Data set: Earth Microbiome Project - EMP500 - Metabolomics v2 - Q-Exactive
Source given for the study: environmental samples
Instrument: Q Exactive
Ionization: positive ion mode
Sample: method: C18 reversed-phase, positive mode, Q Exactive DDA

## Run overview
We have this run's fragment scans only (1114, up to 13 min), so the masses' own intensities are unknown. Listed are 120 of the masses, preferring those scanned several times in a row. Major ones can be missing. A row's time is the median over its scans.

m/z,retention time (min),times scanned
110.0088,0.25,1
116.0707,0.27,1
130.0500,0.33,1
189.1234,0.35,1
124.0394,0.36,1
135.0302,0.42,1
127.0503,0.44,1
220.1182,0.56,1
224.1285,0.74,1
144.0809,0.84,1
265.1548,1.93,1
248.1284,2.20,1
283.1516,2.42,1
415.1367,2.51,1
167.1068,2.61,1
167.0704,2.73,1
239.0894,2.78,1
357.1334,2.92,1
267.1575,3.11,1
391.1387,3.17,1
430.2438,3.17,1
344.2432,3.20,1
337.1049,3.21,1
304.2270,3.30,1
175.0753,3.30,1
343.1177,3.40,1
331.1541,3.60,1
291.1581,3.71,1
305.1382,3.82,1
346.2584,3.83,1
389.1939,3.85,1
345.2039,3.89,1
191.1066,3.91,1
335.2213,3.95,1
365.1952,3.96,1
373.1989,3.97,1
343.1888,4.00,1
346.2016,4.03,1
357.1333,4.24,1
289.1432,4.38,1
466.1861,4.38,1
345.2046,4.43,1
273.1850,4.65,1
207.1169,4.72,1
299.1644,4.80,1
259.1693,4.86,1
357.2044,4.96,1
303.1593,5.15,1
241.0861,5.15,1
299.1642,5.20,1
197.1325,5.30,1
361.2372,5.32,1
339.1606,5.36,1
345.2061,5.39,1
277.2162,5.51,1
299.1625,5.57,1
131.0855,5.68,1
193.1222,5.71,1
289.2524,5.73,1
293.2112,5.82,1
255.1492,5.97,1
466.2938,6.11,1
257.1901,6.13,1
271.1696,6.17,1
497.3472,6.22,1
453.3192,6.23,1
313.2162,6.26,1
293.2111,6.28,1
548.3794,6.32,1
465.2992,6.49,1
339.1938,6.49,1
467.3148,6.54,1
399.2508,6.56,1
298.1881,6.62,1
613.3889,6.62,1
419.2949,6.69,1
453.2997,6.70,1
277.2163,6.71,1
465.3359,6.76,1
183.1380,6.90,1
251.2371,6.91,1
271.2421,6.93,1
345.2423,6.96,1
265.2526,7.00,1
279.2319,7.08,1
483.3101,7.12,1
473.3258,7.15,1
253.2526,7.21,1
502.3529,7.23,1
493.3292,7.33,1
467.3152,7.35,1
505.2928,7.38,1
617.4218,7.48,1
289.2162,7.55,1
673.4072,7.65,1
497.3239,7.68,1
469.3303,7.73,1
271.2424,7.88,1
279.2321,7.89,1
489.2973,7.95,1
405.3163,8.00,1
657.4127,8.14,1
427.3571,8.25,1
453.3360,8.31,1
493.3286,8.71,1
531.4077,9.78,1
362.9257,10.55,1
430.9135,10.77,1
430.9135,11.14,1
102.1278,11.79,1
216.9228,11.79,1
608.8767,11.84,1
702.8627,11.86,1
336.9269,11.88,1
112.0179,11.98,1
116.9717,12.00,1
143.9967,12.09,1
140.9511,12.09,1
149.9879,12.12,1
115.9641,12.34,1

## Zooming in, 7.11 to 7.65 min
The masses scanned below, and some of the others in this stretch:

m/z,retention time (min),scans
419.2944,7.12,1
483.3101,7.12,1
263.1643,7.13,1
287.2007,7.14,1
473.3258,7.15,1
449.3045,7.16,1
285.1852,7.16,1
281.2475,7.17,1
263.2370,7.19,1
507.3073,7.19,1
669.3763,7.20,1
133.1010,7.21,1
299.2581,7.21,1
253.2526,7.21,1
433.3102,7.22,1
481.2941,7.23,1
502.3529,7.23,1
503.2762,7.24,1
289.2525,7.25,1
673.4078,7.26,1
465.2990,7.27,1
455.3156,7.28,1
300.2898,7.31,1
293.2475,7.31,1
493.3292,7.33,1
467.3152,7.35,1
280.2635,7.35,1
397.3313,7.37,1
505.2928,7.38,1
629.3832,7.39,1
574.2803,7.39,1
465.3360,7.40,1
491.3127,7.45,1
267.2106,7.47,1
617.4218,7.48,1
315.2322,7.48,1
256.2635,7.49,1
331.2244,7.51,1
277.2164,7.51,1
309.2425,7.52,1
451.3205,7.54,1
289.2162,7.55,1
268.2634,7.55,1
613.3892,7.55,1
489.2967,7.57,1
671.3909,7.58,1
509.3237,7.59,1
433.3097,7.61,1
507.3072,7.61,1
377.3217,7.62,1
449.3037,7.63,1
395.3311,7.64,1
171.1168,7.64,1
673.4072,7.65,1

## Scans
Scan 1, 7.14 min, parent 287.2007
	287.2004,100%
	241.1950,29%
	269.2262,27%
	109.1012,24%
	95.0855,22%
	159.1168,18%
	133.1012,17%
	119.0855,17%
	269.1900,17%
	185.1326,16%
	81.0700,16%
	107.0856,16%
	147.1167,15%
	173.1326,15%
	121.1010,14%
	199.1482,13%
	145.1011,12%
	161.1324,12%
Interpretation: Ion formula C19H27O2+; adduct and structure open. Estimated probability 1.00.
Assigned peaks:
- 287.2004 precursor
- 269.1900 C19H25O+ loss of H2O
- 241.1950 C18H25+ loss of CH2O2
- 199.1482 C15H19+ loss of C4H8O2
- 185.1326 C14H17+
- 161.1324 C12H17+
- 119.0855 C9H11+
- 109.1012 C8H13+
- 107.0856 C8H11+
- 95.0855 C7H11+
- 81.0700 C6H9+

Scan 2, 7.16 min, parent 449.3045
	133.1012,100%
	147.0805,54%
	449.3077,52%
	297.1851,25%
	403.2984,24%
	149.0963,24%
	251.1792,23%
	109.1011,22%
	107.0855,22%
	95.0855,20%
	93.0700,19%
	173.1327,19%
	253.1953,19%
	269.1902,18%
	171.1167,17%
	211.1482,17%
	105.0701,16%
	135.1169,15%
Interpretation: Ion formula C30H41O3+; adduct and structure open. Estimated probability 0.99.
Assigned peaks:
- 449.3077 precursor
- 403.2984 C29H39O+ loss of CH2O2
- 297.1851 C20H25O2+
- 269.1902 C19H25O+
- 253.1953 C19H25+
- 251.1792 C19H23+
- 211.1482 C16H19+
- 149.0963 C10H13O+
- 147.0805 C10H11O+
- 109.1011 C8H13+
- 107.0855 C8H11+
- 105.0701 C8H9+
- 95.0855 C7H11+
- 93.0700 C7H9+

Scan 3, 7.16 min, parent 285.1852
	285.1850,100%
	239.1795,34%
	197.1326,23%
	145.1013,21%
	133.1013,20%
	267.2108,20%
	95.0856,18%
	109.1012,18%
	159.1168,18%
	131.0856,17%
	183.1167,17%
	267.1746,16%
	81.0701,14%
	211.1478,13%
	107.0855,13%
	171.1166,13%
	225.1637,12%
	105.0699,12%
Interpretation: Ion formula C19H25O2+; adduct and structure open. Estimated probability 1.00.
Assigned peaks:
- 285.1850 precursor
- 267.1746 C19H23O+ loss of H2O
- 239.1795 C18H23+ loss of CH2O2
- 225.1637 C17H21+ loss of C2H4O2
- 211.1478 C16H19+ loss of C3H6O2
- 197.1326 C15H17+ loss of C4H8O2
- 183.1167 C14H15+
- 109.1012 C8H13+
- 107.0855 C8H11+
- 105.0699 C8H9+
- 95.0856 C7H11+
- 81.0701 C6H9+

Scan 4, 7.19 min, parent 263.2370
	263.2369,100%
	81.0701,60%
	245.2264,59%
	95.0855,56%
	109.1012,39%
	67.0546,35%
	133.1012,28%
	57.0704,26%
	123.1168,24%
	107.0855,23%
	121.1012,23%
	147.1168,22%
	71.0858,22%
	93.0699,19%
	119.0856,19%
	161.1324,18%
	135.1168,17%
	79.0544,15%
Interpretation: Ion formula C18H31O+; adduct and structure open. Estimated probability 1.00. Class: Fatty Acyls.
Assigned peaks:
- 263.2369 precursor
- 245.2264 C18H29+ loss of H2O
- 161.1324 C12H17+
- 123.1168 C9H15+
- 119.0856 C9H11+
- 109.1012 C8H13+
- 107.0855 C8H11+
- 95.0855 C7H11+
- 93.0699 C7H9+
- 81.0701 C6H9+
- 79.0544 C6H7+
- 71.0858 C5H11+
- 67.0546 C5H7+
- 57.0704 C4H9+

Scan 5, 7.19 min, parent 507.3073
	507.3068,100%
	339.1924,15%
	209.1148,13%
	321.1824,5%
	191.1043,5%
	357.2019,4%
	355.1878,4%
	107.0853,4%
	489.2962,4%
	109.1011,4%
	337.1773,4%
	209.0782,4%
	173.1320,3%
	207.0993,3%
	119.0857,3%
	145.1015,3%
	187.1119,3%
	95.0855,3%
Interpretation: C30H44NaO5+; most likely C30H44O5 as [M+Na]+. No structure assigned. Another ion of the same compound would help confirm this. Estimated probability 0.77.
Assigned peaks:
- 507.3068 precursor
- 489.2962 C30H42NaO4+ loss of H2O
- 355.1878 C20H28NaO4+
- 339.1924 C20H28NaO3+
- 337.1773 C20H26NaO3+
- 321.1824 C20H26NaO2+
- 209.1148 C10H18NaO3+
- 209.0782 C9H14NaO4+
- 207.0993 C10H16NaO3+
- 191.1043 C10H16NaO2+
- 187.1119 C13H15O+
- 119.0857 C9H11+
- 109.1011 C8H13+
- 107.0853 C8H11+
- 95.0855 C7H11+

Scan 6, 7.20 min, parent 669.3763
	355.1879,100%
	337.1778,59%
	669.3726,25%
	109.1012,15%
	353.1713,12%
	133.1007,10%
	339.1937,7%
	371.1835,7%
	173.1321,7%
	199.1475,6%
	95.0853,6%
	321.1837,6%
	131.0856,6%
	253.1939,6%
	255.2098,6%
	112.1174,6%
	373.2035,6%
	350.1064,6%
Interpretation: Fragments with one fitting formula: 109.1012 C8H13+, 95.0853 C7H11+. Formula: undetermined. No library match.

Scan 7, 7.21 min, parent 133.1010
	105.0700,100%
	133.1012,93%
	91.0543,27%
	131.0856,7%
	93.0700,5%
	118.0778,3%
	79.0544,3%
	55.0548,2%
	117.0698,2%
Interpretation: Ion formula C10H13+; adduct and structure open. Estimated probability 1.00.
Assigned peaks:
- 105.0700 C8H9+ loss of C2H4
- 93.0700 C7H9+ loss of C3H4
- 91.0543 C7H7+ loss of C3H6

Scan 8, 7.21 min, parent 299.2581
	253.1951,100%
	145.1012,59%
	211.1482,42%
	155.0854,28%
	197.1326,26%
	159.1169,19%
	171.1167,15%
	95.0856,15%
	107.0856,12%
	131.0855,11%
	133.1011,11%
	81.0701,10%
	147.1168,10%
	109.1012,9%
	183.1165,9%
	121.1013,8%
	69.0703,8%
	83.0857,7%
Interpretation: Ion formula probably C18H35O3+.

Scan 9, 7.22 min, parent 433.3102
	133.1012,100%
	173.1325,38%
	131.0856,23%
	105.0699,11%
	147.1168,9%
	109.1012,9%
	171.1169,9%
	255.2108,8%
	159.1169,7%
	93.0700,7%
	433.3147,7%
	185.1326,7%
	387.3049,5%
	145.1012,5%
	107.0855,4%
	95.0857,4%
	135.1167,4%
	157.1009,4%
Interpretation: Ion formula C30H41O2+; adduct and structure open. Estimated probability 1.00.
Assigned peaks:
- 433.3147 precursor
- 387.3049 C29H39+ loss of CH2O2
- 255.2108 C19H27+
- 185.1326 C14H17+
- 109.1012 C8H13+
- 107.0855 C8H11+
- 105.0699 C8H9+
- 93.0700 C7H9+

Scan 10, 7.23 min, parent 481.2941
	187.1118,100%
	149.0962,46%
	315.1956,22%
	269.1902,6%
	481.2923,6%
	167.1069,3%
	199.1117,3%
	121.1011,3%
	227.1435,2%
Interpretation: Ion formula probably C28H42NaO5+. Another ion of the same compound would help confirm this. Estimated probability 0.69.
Assigned peaks:
- 481.2923 precursor
- 315.1956 C20H27O3+
- 269.1902 C19H25O+
- 187.1118 C13H15O+
- 149.0962 C10H13O+

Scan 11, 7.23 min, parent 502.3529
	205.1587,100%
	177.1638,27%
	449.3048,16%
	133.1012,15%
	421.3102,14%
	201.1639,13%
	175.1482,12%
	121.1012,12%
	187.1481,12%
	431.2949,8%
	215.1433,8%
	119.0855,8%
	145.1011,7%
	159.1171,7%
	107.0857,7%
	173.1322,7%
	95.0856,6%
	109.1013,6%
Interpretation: Appears at about the same time as scan 5, and together they fit one molecule, C30H44O5, as [M+Na]+ there and [M+NH4]+ here. The ion is then C30H48NO5+.
Assigned peaks:
- 449.3048 C30H41O3+ loss of 2 H2O + NH3
- 431.2949 C30H39O2+
- 421.3102 C29H41O2+
- 215.1433 C15H19O+
- 205.1587 C14H21O+
- 201.1639 C15H21+
- 187.1481 C14H19+
- 177.1638 C13H21+
- 175.1482 C13H19+
- 119.0855 C9H11+
- 109.1013 C8H13+
- 107.0857 C8H11+
- 95.0856 C7H11+

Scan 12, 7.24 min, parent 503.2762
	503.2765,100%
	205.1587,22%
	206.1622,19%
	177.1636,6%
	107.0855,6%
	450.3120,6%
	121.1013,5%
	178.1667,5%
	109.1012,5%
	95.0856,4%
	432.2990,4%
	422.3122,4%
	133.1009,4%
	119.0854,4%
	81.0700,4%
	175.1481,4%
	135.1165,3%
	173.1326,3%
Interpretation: Fragments with one fitting formula: 119.0854 C9H11+, 109.1012 C8H13+, 107.0855 C8H11+, 95.0856 C7H11+, 81.0700 C6H9+. Formula: undetermined. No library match.

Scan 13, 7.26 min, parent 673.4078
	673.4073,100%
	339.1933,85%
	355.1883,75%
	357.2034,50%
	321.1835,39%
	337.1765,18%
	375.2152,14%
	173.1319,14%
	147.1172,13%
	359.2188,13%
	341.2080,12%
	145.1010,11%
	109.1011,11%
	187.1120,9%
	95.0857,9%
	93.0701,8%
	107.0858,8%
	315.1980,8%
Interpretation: Ion formula probably C40H58NaO7+. Estimated probability 0.73.
Assigned peaks:
- 673.4073 precursor
- 375.2152 C20H32NaO5+
- 359.2188 C20H32NaO4+
- 357.2034 C20H30NaO4+
- 355.1883 C20H28NaO4+
- 341.2080 C20H30NaO3+
- 339.1933 C20H28NaO3+
- 337.1765 C20H26NaO3+
- 321.1835 C20H26NaO2+
- 187.1120 C13H15O+
- 109.1011 C8H13+
- 107.0858 C8H11+
- 95.0857 C7H11+
- 93.0701 C7H9+
Chance of each structure for C40H58O7 [M+Na]+:
- CC1=CC2OC(OOC3OC4C=C(C)CCC=C(C)CCC5OC5(C)CC(O)C4=C3C)C(C)=C2CCC2(C)OC2CCC(C)=CCC1 (in silico) (0.04)
- CC1=CC2OC(OOC3OC4C=C(CO)CCC=C(C)CCC5OC5(C)CCC4=C3C)C(C)=C2CCC2(C)OC2CCC(C)=CCC1 (in silico) (0.03)
- CC1=CC2OC(OOC3OC4C=C(C)CC(O)C=C(C)CCC5OC5(C)CCC4=C3C)C(C)=C2CCC2(C)OC2CCC(C)=CCC1 (in silico) (0.03)
- something else (0.90)

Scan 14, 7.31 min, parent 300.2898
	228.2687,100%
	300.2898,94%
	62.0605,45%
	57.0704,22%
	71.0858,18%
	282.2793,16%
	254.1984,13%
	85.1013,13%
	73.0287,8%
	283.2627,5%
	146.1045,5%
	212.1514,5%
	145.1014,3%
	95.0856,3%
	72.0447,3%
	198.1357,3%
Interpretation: [M+H]+ of NAE 16:0, C18H37NO2 (rule-based lipid annotation).
Assigned peaks:
- 300.2898 precursor
- 283.2627 C18H35O2+ loss of NH3
- 282.2793 C18H36NO+ loss of H2O
- 228.2687 C15H34N+ loss of C3H4O2
- 85.1013 C6H13+
- 73.0287 C3H5O2+
- 71.0858 C5H11+
- 62.0605 C2H8NO+
- 57.0704 C4H9+

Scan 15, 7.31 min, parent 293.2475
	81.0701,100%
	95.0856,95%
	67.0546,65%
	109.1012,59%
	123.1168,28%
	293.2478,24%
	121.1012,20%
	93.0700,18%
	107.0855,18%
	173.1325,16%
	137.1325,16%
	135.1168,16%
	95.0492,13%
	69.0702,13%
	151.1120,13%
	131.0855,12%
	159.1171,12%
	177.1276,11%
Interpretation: A weak lead: FA 18:3 methyl ester, C19H32O2, [M+H]+. Estimated probability 0.59.
Assigned peaks:
- 293.2478 precursor
- 177.1276 C12H17O+
- 151.1120 C10H15O+
- 137.1325 C10H17+
- 123.1168 C9H15+
- 109.1012 C8H13+
- 107.0855 C8H11+
- 95.0856 C7H11+
- 95.0492 C6H7O+
- 93.0700 C7H9+
- 81.0701 C6H9+
- 69.0702 C5H9+
- 67.0546 C5H7+

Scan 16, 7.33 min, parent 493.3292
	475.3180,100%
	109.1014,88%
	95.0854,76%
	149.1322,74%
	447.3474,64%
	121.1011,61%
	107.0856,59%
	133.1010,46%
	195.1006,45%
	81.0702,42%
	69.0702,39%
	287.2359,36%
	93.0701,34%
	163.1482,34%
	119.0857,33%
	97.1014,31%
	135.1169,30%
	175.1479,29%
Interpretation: Precursor loses H2O to 475.3180. Tentative formulas, best first: C25H50O7P+ 0.80; C30H46NaO4+ 0.17. If right, neutral C25H49O7P, [M+H]+. Under C25H50O7P+: fragment formulas: 475.3180 C25H48O6P+, 175.1479 C13H19+, 163.1482 C12H19+, 149.1322 C11H17+, 119.0857 C9H11+, 109.1014 C8H13+, 107.0856 C8H11+, 97.1014 C7H13+, 95.0854 C7H11+, 93.0701 C7H9+, 81.0702 C6H9+, 69.0702 C5H9+. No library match.

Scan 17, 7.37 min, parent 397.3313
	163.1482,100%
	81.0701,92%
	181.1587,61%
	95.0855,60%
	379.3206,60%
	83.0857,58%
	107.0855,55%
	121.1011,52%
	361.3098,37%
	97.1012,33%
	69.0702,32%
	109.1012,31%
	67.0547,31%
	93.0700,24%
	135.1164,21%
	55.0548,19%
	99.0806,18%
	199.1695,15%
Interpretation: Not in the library, but it fragments like MG 16:1 offset by +68.0626 = +C5H8. So [M+H]+ of C24H44O4. Treat the relationship as a lead only.
Assigned peaks:
- 181.1587 C12H21O+
- 163.1482 C12H19+
- 109.1012 C8H13+
- 107.0855 C8H11+
- 97.1012 C7H13+
- 95.0855 C7H11+
- 93.0700 C7H9+
- 83.0857 C6H11+
- 81.0701 C6H9+
- 69.0702 C5H9+
- 67.0547 C5H7+
- 55.0548 C4H7+

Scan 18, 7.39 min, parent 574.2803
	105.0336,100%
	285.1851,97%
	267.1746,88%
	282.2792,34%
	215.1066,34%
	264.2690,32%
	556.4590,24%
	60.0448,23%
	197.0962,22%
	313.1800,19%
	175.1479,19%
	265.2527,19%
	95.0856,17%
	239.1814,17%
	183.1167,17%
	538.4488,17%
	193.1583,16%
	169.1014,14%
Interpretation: Ion formula C34H40NO7+; adduct and structure open. Estimated probability 0.99. Class: Prenol lipids.
Assigned peaks:
- 313.1800 C20H25O3+
- 285.1851 C19H25O2+
- 267.1746 C19H23O+
- 215.1066 C14H15O2+
- 197.0962 C14H13O+
- 193.1583 C13H21O+
- 183.1167 C14H15+
- 175.1479 C13H19+
- 169.1014 C13H13+
- 105.0336 C7H5O+
- 95.0856 C7H11+

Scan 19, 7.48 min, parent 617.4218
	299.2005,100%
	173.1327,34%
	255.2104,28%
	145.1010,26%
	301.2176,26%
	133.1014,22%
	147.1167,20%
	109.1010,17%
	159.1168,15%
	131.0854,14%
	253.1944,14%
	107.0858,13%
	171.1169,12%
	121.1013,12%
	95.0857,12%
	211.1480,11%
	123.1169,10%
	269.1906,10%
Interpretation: Ion formula probably C40H57O5+. This spectrum alone may not be enough to confirm it. Estimated probability 0.55.
Assigned peaks:
- 299.2005 C20H27O2+
- 269.1906 C19H25O+
- 255.2104 C19H27+
- 253.1944 C19H25+
- 211.1480 C16H19+
- 123.1169 C9H15+
- 109.1010 C8H13+
- 107.0858 C8H11+
- 95.0857 C7H11+

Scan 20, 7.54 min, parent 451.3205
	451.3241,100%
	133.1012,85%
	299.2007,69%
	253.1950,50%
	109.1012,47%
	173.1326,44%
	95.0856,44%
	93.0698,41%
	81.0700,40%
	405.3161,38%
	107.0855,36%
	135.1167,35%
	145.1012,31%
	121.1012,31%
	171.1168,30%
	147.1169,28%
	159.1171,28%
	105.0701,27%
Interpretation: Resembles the [M+H-H2O]+ spectrum of enoxolone (CC1(C(=O)O)CCC2(C)CCC3(C)C(=CC(=O)C4C5(C)CCC(O)C(C)(C)C5CCC43C)C2C1, m/z 453.3363); the precursor differs by -H2. That gives C30H43O3+. The link is tentative.
Assigned peaks:
- 451.3241 precursor
- 405.3161 C29H41O+ loss of CH2O2
- 109.1012 C8H13+
- 107.0855 C8H11+
- 105.0701 C8H9+
- 95.0856 C7H11+
- 93.0698 C7H9+
- 81.0700 C6H9+

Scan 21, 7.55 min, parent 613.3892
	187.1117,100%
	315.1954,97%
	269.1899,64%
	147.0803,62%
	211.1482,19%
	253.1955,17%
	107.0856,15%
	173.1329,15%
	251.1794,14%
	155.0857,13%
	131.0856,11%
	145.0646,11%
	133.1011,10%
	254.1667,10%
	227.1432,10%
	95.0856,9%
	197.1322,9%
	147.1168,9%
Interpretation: Tentative formulas, best first: C40H53O5+ 0.81. If right, neutral C40H52O5, [M+H]+. Under C40H53O5+: peaks explained: 315.1954 C20H27O3+, 269.1899 C19H25O+, 253.1955 C19H25+, 251.1794 C19H23+, 227.1432 C16H19O+, 211.1482 C16H19+, 197.1322 C15H17+, 187.1117 C13H15O+, 155.0857 C12H11+, 147.0803 C10H11O+, 145.0646 C10H9O+, 107.0856 C8H11+, 95.0856 C7H11+. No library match.

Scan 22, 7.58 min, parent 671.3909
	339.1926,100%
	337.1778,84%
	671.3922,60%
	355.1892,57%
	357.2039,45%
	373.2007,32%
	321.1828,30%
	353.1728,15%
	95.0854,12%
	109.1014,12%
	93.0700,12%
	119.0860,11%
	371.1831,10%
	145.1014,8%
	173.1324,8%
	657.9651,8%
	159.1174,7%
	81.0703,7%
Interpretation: C40H56NaO7+; most likely C40H56O7 as [M+Na]+. No structure assigned. Estimated probability 0.88.
Assigned peaks:
- 671.3922 precursor
- 373.2007 C22H29O5+
- 371.1831 C20H28NaO5+
- 357.2039 C20H30NaO4+
- 353.1728 C20H26NaO4+
- 339.1926 C20H28NaO3+
- 337.1778 C20H26NaO3+
- 321.1828 C20H26NaO2+
- 119.0860 C9H11+
- 109.1014 C8H13+
- 95.0854 C7H11+
- 93.0700 C7H9+
- 81.0703 C6H9+

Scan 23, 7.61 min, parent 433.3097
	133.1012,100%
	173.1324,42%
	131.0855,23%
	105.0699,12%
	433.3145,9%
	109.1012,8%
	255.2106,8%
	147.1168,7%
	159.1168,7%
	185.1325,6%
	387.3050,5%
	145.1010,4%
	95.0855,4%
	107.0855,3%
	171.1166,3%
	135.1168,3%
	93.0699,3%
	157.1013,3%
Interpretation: Ion formula C30H41O2+; adduct and structure open. Estimated probability 1.00.
Assigned peaks:
- 433.3145 precursor
- 387.3050 C29H39+ loss of CH2O2
- 255.2106 C19H27+
- 185.1325 C14H17+
- 109.1012 C8H13+
- 105.0699 C8H9+

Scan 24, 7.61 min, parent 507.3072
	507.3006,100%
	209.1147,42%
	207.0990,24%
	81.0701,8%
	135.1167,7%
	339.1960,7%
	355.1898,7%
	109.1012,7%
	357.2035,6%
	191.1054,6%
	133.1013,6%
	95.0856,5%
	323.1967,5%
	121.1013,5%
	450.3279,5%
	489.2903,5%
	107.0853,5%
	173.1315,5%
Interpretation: Fragments with one fitting formula: 109.1012 C8H13+, 107.0853 C8H11+, 95.0856 C7H11+, 81.0701 C6H9+. Formula: undetermined. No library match.

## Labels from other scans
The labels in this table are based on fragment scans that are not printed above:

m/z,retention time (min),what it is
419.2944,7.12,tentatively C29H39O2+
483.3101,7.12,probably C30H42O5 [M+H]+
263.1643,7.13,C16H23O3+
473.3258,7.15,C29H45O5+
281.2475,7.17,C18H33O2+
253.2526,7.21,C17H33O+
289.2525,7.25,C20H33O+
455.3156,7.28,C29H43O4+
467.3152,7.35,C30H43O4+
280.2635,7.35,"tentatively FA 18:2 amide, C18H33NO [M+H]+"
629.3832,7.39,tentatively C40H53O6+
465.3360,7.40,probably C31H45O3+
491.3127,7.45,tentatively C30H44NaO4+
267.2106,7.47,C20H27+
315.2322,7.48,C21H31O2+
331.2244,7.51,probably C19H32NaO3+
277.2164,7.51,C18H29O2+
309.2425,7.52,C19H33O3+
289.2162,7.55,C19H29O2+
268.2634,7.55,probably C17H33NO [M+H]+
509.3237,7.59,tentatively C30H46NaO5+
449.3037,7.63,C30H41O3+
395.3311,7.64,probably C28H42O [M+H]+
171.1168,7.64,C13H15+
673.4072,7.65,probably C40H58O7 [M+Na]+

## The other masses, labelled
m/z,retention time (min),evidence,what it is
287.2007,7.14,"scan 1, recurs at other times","C19H27O2+ (perhaps background, or a peak's tail)"
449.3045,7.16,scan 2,C30H41O3+
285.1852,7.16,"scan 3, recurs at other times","C19H25O2+ (perhaps background, or a peak's tail)"
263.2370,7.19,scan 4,C18H31O+
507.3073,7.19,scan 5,probably C30H44O5 [M+Na]+
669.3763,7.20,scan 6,unknown
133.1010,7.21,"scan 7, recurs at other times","C10H13+ (perhaps background, or a peak's tail)"
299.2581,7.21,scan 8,tentatively C18H35O3+
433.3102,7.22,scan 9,C30H41O2+
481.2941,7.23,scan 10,tentatively C28H42NaO5+
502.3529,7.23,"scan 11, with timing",probably [M+NH4]+ of the molecule that gives 507.3073 (C30H44O5)
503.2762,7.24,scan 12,unknown
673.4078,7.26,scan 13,tentatively C40H58NaO7+
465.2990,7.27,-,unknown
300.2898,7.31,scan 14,"NAE 16:0, C18H37NO2 [M+H]+"
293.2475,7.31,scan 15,"tentatively FA 18:3 methyl ester, C19H32O2 [M+H]+"
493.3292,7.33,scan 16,unknown
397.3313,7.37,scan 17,probably C24H44O4 [M+H]+
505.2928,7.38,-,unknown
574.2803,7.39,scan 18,C34H40NO7+
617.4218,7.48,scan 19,tentatively C40H57O5+
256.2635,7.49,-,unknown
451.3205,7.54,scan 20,C30H43O3+
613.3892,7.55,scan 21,unknown
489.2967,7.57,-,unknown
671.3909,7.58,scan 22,probably C40H56O7 [M+Na]+
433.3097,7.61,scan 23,C30H41O2+
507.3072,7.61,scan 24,unknown
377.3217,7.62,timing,probably [M+H-H2O]+ of the molecule that gives 395.3311 (C28H42O)

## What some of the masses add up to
- At 7.19 min, 2 masses probably come from one molecule, C30H44O5: 507.3073 [M+Na]+ and 502.3529 [M+NH4]+.
- At 7.64 min, 2 masses probably come from one molecule, C28H42O: 395.3311 [M+H]+ and 377.3217 [M+H-H2O]+.